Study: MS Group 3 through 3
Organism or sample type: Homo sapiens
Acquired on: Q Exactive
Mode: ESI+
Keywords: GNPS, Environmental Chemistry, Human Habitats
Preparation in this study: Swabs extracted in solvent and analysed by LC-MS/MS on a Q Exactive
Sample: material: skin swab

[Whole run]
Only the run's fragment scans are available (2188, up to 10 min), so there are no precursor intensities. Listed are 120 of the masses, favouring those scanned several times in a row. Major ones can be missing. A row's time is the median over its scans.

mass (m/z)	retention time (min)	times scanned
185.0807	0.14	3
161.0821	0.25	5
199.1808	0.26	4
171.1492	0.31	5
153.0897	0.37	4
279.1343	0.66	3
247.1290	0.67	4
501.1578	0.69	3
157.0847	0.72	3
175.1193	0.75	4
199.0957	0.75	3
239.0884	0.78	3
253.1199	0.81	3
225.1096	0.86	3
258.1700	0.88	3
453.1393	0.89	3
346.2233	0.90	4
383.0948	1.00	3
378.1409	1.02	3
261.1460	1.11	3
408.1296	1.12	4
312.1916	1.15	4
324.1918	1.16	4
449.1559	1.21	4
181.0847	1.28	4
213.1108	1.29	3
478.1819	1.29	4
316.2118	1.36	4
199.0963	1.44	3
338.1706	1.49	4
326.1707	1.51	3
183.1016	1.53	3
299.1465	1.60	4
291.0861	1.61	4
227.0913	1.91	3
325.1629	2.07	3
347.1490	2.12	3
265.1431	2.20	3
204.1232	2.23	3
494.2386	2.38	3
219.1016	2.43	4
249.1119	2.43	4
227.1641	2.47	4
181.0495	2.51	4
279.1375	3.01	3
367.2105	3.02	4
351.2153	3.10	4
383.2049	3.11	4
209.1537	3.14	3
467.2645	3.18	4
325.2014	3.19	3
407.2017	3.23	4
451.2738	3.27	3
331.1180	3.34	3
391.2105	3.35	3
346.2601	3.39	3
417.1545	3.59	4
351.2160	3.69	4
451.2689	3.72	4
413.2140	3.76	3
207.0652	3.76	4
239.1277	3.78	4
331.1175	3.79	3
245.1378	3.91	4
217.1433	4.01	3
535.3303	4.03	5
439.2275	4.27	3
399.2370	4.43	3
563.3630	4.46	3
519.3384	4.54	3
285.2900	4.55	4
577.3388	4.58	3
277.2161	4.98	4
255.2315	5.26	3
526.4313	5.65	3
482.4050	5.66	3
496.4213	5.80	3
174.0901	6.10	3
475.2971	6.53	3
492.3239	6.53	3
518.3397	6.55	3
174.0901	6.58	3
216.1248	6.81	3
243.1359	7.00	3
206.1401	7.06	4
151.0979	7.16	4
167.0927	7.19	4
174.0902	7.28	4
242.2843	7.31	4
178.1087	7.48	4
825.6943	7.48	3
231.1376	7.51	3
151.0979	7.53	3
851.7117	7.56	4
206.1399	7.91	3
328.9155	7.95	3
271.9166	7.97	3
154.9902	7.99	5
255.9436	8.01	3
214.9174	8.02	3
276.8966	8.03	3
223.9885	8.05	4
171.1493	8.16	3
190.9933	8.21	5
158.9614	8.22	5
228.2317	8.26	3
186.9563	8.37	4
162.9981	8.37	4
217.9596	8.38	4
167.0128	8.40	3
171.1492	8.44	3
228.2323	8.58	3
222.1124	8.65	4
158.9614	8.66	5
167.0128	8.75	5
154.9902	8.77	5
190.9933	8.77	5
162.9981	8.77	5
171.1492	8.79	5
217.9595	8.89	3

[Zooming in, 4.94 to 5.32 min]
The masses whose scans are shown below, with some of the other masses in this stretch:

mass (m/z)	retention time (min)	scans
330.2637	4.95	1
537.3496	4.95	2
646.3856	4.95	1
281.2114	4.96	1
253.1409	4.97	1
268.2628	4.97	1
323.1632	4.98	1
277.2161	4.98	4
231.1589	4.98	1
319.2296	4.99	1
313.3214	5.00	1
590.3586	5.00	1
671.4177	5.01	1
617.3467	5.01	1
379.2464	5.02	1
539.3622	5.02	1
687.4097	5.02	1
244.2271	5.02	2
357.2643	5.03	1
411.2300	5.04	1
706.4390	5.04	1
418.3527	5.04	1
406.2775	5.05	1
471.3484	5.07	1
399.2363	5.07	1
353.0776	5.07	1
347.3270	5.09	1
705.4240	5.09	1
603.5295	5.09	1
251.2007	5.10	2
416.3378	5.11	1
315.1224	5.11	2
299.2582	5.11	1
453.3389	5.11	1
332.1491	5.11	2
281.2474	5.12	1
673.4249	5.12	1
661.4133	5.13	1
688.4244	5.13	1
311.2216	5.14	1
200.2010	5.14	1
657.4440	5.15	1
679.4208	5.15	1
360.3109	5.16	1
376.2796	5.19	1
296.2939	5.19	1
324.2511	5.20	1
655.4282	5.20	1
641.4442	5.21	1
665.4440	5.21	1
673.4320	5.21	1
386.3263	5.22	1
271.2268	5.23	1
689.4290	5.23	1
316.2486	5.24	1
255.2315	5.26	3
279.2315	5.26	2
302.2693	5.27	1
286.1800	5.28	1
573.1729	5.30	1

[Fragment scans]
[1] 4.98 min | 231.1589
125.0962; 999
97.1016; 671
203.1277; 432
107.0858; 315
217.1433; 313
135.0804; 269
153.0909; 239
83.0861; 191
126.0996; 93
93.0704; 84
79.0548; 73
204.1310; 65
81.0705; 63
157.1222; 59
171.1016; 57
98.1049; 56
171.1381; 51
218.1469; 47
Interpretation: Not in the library, but it fragments like Azelaic acid (O=C(O)CCCCCCCC(=O)O) offset by +42.0470 = +C3H6. (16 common, 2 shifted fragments) So [M+H]+ of C12H22O4. The formula is firmer than the structure.
Annotated peaks: 79.0548 C6H7+; 81.0705 C6H9+; 83.0861 C6H11+; 93.0704 C7H9+; 97.1016 C7H13+; 107.0858 C8H11+; 153.0909 C9H13O2+; 171.1016 C9H15O3+

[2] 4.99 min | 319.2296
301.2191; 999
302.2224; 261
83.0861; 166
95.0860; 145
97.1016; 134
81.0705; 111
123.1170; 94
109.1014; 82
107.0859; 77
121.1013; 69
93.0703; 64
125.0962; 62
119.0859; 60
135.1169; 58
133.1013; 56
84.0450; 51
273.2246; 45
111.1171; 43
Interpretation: Formula candidates: C17H35O3S+, score 0.84. Top candidate: [M+H]+ of C17H34O3S. If C17H35O3S+: fragment formulas: 301.2191 C17H33O2S+, 273.2246 C16H33OS+, 135.1169 C10H15+, 133.1013 C10H13+, 123.1170 C9H15+, 119.0859 C9H11+, 111.1171 C8H15+, 109.1014 C8H13+, 107.0859 C8H11+, 97.1016 C7H13+, 95.0860 C7H11+, 93.0703 C7H9+, 83.0861 C6H11+, 81.0705 C6H9+. Losses from the precursor: H2O to 301.2191.

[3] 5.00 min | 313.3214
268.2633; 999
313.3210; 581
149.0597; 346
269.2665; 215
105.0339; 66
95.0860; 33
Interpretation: Likely N-[3-(dimethylamino)propyl]tetradecanamide, CCCCCCCCCCCCCC(=O)NCCCN(C)C or a close isomer (C19H40N2O, [M+H]+). Likely class: Fatty Acyls.
Annotated peaks: 268.2633 C17H34NO+; 313.3210 C19H41N2O+ precursor

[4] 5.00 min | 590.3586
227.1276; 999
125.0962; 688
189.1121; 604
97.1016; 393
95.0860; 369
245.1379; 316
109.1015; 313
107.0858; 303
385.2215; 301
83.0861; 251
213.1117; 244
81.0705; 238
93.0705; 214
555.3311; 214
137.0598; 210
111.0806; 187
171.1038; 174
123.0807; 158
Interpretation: By mass alone: 111.0806 C7H11O+, 109.1015 C8H13+, 107.0858 C8H11+, 97.1016 C7H13+, 95.0860 C7H11+, 93.0705 C7H9+, 83.0861 C6H11+, 81.0705 C6H9+.

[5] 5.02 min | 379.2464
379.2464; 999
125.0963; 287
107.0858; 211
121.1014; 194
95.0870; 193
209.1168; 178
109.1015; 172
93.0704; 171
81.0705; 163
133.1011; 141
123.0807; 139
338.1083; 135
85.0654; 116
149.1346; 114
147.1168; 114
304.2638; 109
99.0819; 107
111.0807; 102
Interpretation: C22H35O5+; most likely C22H34O5 as [M+H]+. No structure assigned.
Annotated peaks: 81.0705 C6H9+; 85.0654 C5H9O+; 93.0704 C7H9+; 107.0858 C8H11+; 109.1015 C8H13+; 111.0807 C7H11O+; 133.1011 C10H13+; 147.1168 C11H15+; 209.1168 C12H17O3+; 379.2464 C22H35O5+ precursor

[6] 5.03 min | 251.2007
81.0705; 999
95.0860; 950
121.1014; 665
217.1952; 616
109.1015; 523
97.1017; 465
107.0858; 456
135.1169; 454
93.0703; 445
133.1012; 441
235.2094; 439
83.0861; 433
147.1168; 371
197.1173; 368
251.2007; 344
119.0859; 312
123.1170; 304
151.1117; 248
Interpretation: Composition C16H27O2+; not identified further.
Annotated peaks: 81.0705 C6H9+; 83.0861 C6H11+; 93.0703 C7H9+; 95.0860 C7H11+; 97.1017 C7H13+; 107.0858 C8H11+; 109.1015 C8H13+; 119.0859 C9H11+; 123.1170 C9H15+; 133.1012 C10H13+; 135.1169 C10H15+; 147.1168 C11H15+; 151.1117 C10H15O+; 251.2007 C16H27O2+ precursor

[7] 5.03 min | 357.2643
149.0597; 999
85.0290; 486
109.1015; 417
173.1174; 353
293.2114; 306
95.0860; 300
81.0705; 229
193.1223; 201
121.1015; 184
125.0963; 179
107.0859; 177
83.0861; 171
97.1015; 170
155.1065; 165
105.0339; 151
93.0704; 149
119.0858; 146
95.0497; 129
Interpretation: Formula candidates: C20H37O5+, score 0.68. Top candidate: [M+H]+ of C20H36O5. If C20H37O5+: peaks explained: 293.2114 C18H29O3+, 193.1223 C12H17O2+, 173.1174 C9H17O3+, 155.1065 C9H15O2+, 149.0597 C9H9O2+, 119.0858 C9H11+, 109.1015 C8H13+, 107.0859 C8H11+, 105.0339 C7H5O+, 97.1015 C7H13+, 95.0860 C7H11+, 95.0497 C6H7O+, 93.0704 C7H9+, 85.0290 C4H5O2+, 83.0861 C6H11+, 81.0705 C6H9+.

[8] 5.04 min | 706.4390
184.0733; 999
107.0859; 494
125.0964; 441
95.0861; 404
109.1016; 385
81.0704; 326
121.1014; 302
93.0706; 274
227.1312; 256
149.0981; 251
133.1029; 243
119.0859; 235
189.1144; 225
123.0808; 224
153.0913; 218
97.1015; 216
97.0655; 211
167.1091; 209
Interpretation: By mass alone: 119.0859 C9H11+, 109.1016 C8H13+, 107.0859 C8H11+, 97.1015 C7H13+, 97.0655 C6H9O+, 95.0861 C7H11+, 93.0706 C7H9+, 81.0704 C6H9+.

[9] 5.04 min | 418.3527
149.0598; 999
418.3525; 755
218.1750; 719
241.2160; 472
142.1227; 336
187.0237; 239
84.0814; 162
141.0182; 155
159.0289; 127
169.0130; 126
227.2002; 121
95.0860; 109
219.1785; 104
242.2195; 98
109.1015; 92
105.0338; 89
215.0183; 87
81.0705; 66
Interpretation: Formula candidates: C23H48NO5+, score 0.77. If C23H48NO5+: assigned product ions: 241.2160 C15H29O2+, 227.2002 C14H27O2+, 218.1750 C11H24NO3+, 149.0598 C9H9O2+, 109.1015 C8H13+, 105.0338 C7H5O+, 95.0860 C7H11+, 81.0705 C6H9+.

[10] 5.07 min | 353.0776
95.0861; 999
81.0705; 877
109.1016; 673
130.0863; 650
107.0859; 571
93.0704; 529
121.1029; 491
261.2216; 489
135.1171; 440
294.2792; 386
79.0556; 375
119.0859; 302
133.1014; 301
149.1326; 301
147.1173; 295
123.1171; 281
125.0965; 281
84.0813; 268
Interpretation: By mass alone: 149.1326 C11H17+, 147.1173 C11H15+, 135.1171 C10H15+, 133.1014 C10H13+, 130.0863 C6H12NO2+, 123.1171 C9H15+, 119.0859 C9H11+, 109.1016 C8H13+, 107.0859 C8H11+, 95.0861 C7H11+, 93.0704 C7H9+, 84.0813 C5H10N+, 81.0705 C6H9+. Often a marker: 84.0813 (lysine or pipecolate immonium); isomers are possible.

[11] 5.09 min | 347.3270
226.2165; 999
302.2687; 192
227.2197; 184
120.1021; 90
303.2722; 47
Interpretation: Losses from the precursor: C2H7N to 302.2687. By mass alone: 120.1021 C5H14NO2+.

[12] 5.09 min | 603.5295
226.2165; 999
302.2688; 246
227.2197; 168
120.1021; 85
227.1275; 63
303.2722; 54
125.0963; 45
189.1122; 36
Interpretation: Tentative composition C34H71N2O6+.
Annotated peaks: 120.1021 C5H14NO2+; 226.2165 C14H28NO+; 227.1275 C12H19O4+; 302.2688 C17H36NO3+

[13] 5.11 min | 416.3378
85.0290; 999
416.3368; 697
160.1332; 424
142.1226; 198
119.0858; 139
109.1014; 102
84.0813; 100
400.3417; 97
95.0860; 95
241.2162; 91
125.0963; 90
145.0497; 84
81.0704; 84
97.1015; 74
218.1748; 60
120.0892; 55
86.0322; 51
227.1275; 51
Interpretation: Lipid: CAR 16:0;O (C23H45NO5, [M+H]+).
Annotated peaks: 81.0704 C6H9+; 84.0813 C5H10N+; 85.0290 C4H5O2+; 95.0860 C7H11+; 97.1015 C7H13+; 109.1014 C8H13+; 119.0858 C9H11+; 142.1226 C8H16NO+; 145.0497 C6H9O4+; 160.1332 C8H18NO2+; 218.1748 C11H24NO3+; 227.1275 C12H19O4+; 241.2162 C15H29O2+; 416.3368 C23H46NO5+ precursor

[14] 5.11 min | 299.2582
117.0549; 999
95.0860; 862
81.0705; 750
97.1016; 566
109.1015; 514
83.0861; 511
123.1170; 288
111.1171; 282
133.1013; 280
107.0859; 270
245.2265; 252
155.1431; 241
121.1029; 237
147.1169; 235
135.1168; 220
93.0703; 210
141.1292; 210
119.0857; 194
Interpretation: Composition C18H35O3+; not identified further. Likely class: Fatty Acyls.
Annotated peaks: 81.0705 C6H9+; 83.0861 C6H11+; 93.0703 C7H9+; 95.0860 C7H11+; 97.1016 C7H13+; 107.0859 C8H11+; 109.1015 C8H13+; 111.1171 C8H15+; 117.0549 C5H9O3+; 119.0857 C9H11+; 123.1170 C9H15+; 133.1013 C10H13+; 135.1168 C10H15+; 147.1169 C11H15+; 155.1431 C10H19O+; 245.2265 C18H29+

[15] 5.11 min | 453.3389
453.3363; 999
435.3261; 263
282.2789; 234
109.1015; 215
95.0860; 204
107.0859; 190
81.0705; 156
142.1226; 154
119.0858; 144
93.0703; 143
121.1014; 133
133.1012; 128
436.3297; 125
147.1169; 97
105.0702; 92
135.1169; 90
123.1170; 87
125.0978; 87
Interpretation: Composition C30H45O3+; not identified further.
Annotated peaks: 81.0705 C6H9+; 93.0703 C7H9+; 95.0860 C7H11+; 105.0702 C8H9+; 107.0859 C8H11+; 109.1015 C8H13+; 119.0858 C9H11+; 123.1170 C9H15+; 133.1012 C10H13+; 135.1169 C10H15+; 147.1169 C11H15+; 435.3261 C30H43O2+; 453.3363 C30H45O3+ precursor

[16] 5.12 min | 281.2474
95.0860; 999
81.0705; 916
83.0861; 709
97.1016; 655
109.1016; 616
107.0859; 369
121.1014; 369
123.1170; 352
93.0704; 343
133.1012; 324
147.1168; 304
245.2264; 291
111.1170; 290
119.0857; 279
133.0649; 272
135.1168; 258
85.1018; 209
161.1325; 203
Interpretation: Composition C18H33O2+; not identified further. Likely class: Fatty Acyls.
Annotated peaks: 81.0705 C6H9+; 83.0861 C6H11+; 85.1018 C6H13+; 93.0704 C7H9+; 95.0860 C7H11+; 97.1016 C7H13+; 107.0859 C8H11+; 109.1016 C8H13+; 111.1170 C8H15+; 119.0857 C9H11+; 123.1170 C9H15+; 133.1012 C10H13+; 135.1168 C10H15+; 147.1168 C11H15+; 245.2264 C18H29+

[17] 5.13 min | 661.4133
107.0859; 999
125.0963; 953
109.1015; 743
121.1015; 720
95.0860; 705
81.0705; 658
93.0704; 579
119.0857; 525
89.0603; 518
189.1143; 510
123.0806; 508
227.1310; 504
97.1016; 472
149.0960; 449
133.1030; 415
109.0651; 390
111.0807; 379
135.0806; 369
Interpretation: By mass alone: 149.0960 C10H13O+, 119.0857 C9H11+, 111.0807 C7H11O+, 109.1015 C8H13+, 109.0651 C7H9O+, 107.0859 C8H11+, 97.1016 C7H13+, 95.0860 C7H11+, 93.0704 C7H9+, 89.0603 C4H9O2+, 81.0705 C6H9+. Often a marker: 89.0603 (polyethylene glycol unit); isomers are possible.

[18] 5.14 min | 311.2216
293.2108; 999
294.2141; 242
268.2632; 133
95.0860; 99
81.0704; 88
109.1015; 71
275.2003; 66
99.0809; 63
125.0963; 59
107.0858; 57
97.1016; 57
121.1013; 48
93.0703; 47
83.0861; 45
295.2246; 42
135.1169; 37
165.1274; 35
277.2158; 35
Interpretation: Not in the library, but it fragments like FA 18:2;O offset by +13.9793 = +O -H2. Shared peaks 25, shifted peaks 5. Ion C18H31O4+, neutral C18H30O4. The scaffold is a hypothesis.
Annotated peaks: 81.0704 C6H9+; 83.0861 C6H11+; 93.0703 C7H9+; 95.0860 C7H11+; 97.1016 C7H13+; 99.0809 C6H11O+; 107.0858 C8H11+; 109.1015 C8H13+; 135.1169 C10H15+; 165.1274 C11H17O+; 275.2003 C18H27O2+; 293.2108 C18H29O3+

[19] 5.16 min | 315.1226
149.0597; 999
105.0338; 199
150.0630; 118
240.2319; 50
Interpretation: Likely Diethylene glycol dibenzoate, O=C(OCCOCCOC(=O)c1ccccc1)c1ccccc1 or a close isomer (C18H18O5, [M+H]+).
Possible structures for C18H18O5 [M+H]+ (probability): 42% Diethylene glycol dibenzoate, O=C(OCCOCCOC(=O)c1ccccc1)c1ccccc1; 58% other
Annotated peaks: 105.0338 C7H5O+; 149.0597 C9H9O2+

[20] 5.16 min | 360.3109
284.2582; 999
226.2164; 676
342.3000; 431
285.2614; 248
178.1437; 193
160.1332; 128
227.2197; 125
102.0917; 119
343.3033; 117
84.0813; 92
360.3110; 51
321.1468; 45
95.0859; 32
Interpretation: C20H42NO4+; most likely C20H41NO4 as [M+H]+. No structure assigned. Likely class: Fatty Acyls.
Annotated peaks: 84.0813 C5H10N+; 102.0917 C5H12NO+; 160.1332 C8H18NO2+; 178.1437 C8H20NO3+; 226.2164 C14H28NO+; 284.2582 C17H34NO2+; 342.3000 C20H40NO3+; 360.3110 C20H42NO4+ precursor

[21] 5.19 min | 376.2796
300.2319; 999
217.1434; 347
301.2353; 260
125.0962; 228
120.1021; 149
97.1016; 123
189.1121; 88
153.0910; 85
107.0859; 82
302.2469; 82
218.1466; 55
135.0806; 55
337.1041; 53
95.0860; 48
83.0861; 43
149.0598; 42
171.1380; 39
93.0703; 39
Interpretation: By mass alone: 120.1021 C5H14NO2+, 107.0859 C8H11+, 97.1016 C7H13+.

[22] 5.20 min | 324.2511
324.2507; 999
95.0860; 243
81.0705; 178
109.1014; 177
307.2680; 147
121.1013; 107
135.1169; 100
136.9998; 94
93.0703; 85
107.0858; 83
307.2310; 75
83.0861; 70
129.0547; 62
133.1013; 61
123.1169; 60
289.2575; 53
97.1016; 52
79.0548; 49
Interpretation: C17H35NNaO3+; most likely C17H35NO3 as [M+Na]+. No structure assigned. Likely class: Fatty Acyls. This ion alone may not settle the call.
Annotated peaks: 79.0548 C6H7+; 81.0705 C6H9+; 83.0861 C6H11+; 93.0703 C7H9+; 95.0860 C7H11+; 97.1016 C7H13+; 107.0858 C8H11+; 109.1014 C8H13+; 123.1169 C9H15+; 129.0547 C6H9O3+; 133.1013 C10H13+; 135.1169 C10H15+; 324.2507 C17H35NNaO3+ precursor

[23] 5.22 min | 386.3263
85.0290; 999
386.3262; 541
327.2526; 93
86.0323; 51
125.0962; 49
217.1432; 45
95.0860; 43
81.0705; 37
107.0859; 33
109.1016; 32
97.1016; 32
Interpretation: acylcarnitine; CAR 15:0; C22H43NO4; [M+H]+.
Annotated peaks: 85.0290 C4H5O2+; 95.0860 C7H11+; 217.1432 C11H21O4+; 327.2526 C19H35O4+; 386.3262 C22H44NO4+ precursor

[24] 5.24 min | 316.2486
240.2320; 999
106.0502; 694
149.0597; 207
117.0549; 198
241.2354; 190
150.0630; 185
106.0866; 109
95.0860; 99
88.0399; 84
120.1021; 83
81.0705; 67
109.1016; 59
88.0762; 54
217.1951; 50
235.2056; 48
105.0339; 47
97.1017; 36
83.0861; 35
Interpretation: Composition C17H34NO4+; not identified further.
Annotated peaks: 81.0705 C6H9+; 88.0399 C3H6NO2+; 88.0762 C4H10NO+; 95.0860 C7H11+; 105.0339 C7H5O+; 106.0502 C3H8NO3+; 106.0866 C4H12NO2+; 109.1016 C8H13+; 117.0549 C5H9O3+; 120.1021 C5H14NO2+; 149.0597 C9H9O2+; 217.1951 C16H25+; 235.2056 C16H27O+; 240.2320 C15H30NO+

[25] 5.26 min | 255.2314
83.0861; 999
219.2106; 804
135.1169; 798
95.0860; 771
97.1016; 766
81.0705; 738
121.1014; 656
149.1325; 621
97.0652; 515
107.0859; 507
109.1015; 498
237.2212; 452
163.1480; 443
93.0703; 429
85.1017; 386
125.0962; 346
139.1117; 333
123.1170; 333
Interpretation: Composition C16H31O2+; not identified further. Likely class: Fatty Acyls.
Annotated peaks: 81.0705 C6H9+; 83.0861 C6H11+; 85.1017 C6H13+; 93.0703 C7H9+; 95.0860 C7H11+; 97.0652 C6H9O+; 97.1016 C7H13+; 107.0859 C8H11+; 109.1015 C8H13+; 123.1170 C9H15+; 135.1169 C10H15+; 139.1117 C9H15O+; 219.2106 C16H27+; 237.2212 C16H29O+

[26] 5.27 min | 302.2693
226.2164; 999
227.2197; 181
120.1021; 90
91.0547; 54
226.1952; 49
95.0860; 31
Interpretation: Comes out with scan 22, and the two masses fit one molecule, C17H35NO3, as [M+Na]+ there and [M+H]+ here. So this ion is probably C17H36NO3+.
Annotated peaks: 91.0547 C7H7+; 120.1021 C5H14NO2+; 226.2164 C14H28NO+

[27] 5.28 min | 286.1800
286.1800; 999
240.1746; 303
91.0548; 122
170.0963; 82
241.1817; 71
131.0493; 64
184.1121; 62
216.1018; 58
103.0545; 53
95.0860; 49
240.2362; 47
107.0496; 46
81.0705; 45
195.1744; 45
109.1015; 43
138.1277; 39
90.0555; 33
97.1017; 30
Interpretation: [M+H]+ of C18H23NO2; best candidate, uncertain: 2-(2-pentylpyrrol-1-yl)-3-phenylpropanoic acid, CCCCCc1cccn1C(Cc1ccccc1)C(=O)O.
Possible structures for C18H23NO2 [M+H]+ (probability): 60% 2-(2-pentylpyrrol-1-yl)-3-phenylpropanoic acid, CCCCCc1cccn1C(Cc1ccccc1)C(=O)O; 40% other
Annotated peaks: 81.0705 C6H9+; 90.0555 C3H8NO2+; 91.0548 C7H7+; 95.0860 C7H11+; 97.1017 C7H13+; 103.0545 C8H7+; 107.0496 C7H7O+; 109.1015 C8H13+; 131.0493 C9H7O+; 138.1277 C9H16N+; 170.0963 C12H12N+; 184.1121 C13H14N+; 216.1018 C13H14NO2+; 240.1746 C17H22N+; 241.1817 C17H23N+•; 286.1800 C18H24NO2+ precursor

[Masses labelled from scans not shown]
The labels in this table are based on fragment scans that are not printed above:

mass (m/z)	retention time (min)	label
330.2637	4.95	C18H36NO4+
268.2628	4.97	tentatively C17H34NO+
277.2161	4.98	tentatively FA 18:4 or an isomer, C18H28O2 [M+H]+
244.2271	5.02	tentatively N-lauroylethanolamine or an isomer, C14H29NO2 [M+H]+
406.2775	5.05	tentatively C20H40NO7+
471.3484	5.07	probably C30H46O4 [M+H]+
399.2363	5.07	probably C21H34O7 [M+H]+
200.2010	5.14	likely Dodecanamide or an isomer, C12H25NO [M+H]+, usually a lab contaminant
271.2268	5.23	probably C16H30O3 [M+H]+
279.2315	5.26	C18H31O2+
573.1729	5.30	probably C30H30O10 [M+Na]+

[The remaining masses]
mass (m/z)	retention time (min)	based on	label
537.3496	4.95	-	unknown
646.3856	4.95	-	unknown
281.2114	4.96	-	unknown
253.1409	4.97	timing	probably [M+Na]+ of the molecule that gives 231.1589 (C12H22O4)
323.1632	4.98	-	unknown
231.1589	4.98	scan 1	probably C12H22O4 [M+H]+
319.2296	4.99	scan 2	unknown
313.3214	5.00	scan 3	likely N-[3-(dimethylamino)propyl]tetradecanamide or an isomer, C19H40N2O [M+H]+, usually a lab contaminant
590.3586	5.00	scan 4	unknown
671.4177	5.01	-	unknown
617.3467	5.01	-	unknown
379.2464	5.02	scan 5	probably C22H34O5 [M+H]+
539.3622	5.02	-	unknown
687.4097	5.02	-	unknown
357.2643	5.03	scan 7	unknown
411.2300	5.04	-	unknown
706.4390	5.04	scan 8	unknown
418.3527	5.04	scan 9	unknown
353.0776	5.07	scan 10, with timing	probably [M+K]+ of the molecule that gives 315.1224 (likely Diethylene glycol dibenzoate or an isomer), usually a lab contaminant
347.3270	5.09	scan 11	unknown
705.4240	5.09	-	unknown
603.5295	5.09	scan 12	tentatively C34H71N2O6+
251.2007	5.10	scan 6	C16H27O2+
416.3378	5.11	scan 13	CAR 16:0;O, C23H45NO5 [M+H]+
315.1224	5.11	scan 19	likely Diethylene glycol dibenzoate or an isomer, C18H18O5 [M+H]+, usually a lab contaminant
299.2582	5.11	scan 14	C18H35O3+
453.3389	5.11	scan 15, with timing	probably [M+H-H2O]+ of the molecule that gives 471.3484 (C30H46O4)
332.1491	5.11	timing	probably [M+NH4]+ of the molecule that gives 315.1224 (likely Diethylene glycol dibenzoate or an isomer), usually a lab contaminant
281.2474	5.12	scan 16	C18H33O2+
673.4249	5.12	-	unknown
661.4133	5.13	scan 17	unknown
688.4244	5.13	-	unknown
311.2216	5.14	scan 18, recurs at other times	C18H31O4+ (perhaps background, or a peak's tail)
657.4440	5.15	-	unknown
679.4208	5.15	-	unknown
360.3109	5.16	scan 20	probably C20H41NO4 [M+H]+
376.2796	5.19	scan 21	unknown
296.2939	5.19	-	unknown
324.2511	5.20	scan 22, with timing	probably [M+Na]+ of the molecule that gives 302.2693 (C17H35NO3)
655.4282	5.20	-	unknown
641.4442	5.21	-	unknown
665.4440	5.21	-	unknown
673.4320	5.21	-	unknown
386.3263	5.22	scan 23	CAR 15:0, C22H43NO4 [M+H]+
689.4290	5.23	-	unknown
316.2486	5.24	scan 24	C17H34NO4+
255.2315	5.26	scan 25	C16H31O2+
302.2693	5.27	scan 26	probably C17H35NO3 [M+H]+
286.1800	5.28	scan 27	tentatively 2-(2-pentylpyrrol-1-yl)-3-phenylpropanoic acid, C18H23NO2 [M+H]+

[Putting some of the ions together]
- At 4.98 min, 2 masses probably come from one molecule, C12H22O4: 231.1589 [M+H]+ and 253.1409 [M+Na]+.
- At 5.07 min, 2 masses probably come from one molecule, C30H46O4: 471.3484 [M+H]+ and 453.3389 [M+H-H2O]+.
- At 5.11 min, 3 masses probably come from one molecule, likely Diethylene glycol dibenzoate or an isomer (C18H18O5), usually a lab contaminant: 315.1224 [M+H]+, 332.1491 [M+NH4]+ and 353.0776 [M+K]+.
- At 5.27 min, 2 masses probably come from one molecule, C17H35NO3: 302.2693 [M+H]+ and 324.2511 [M+Na]+.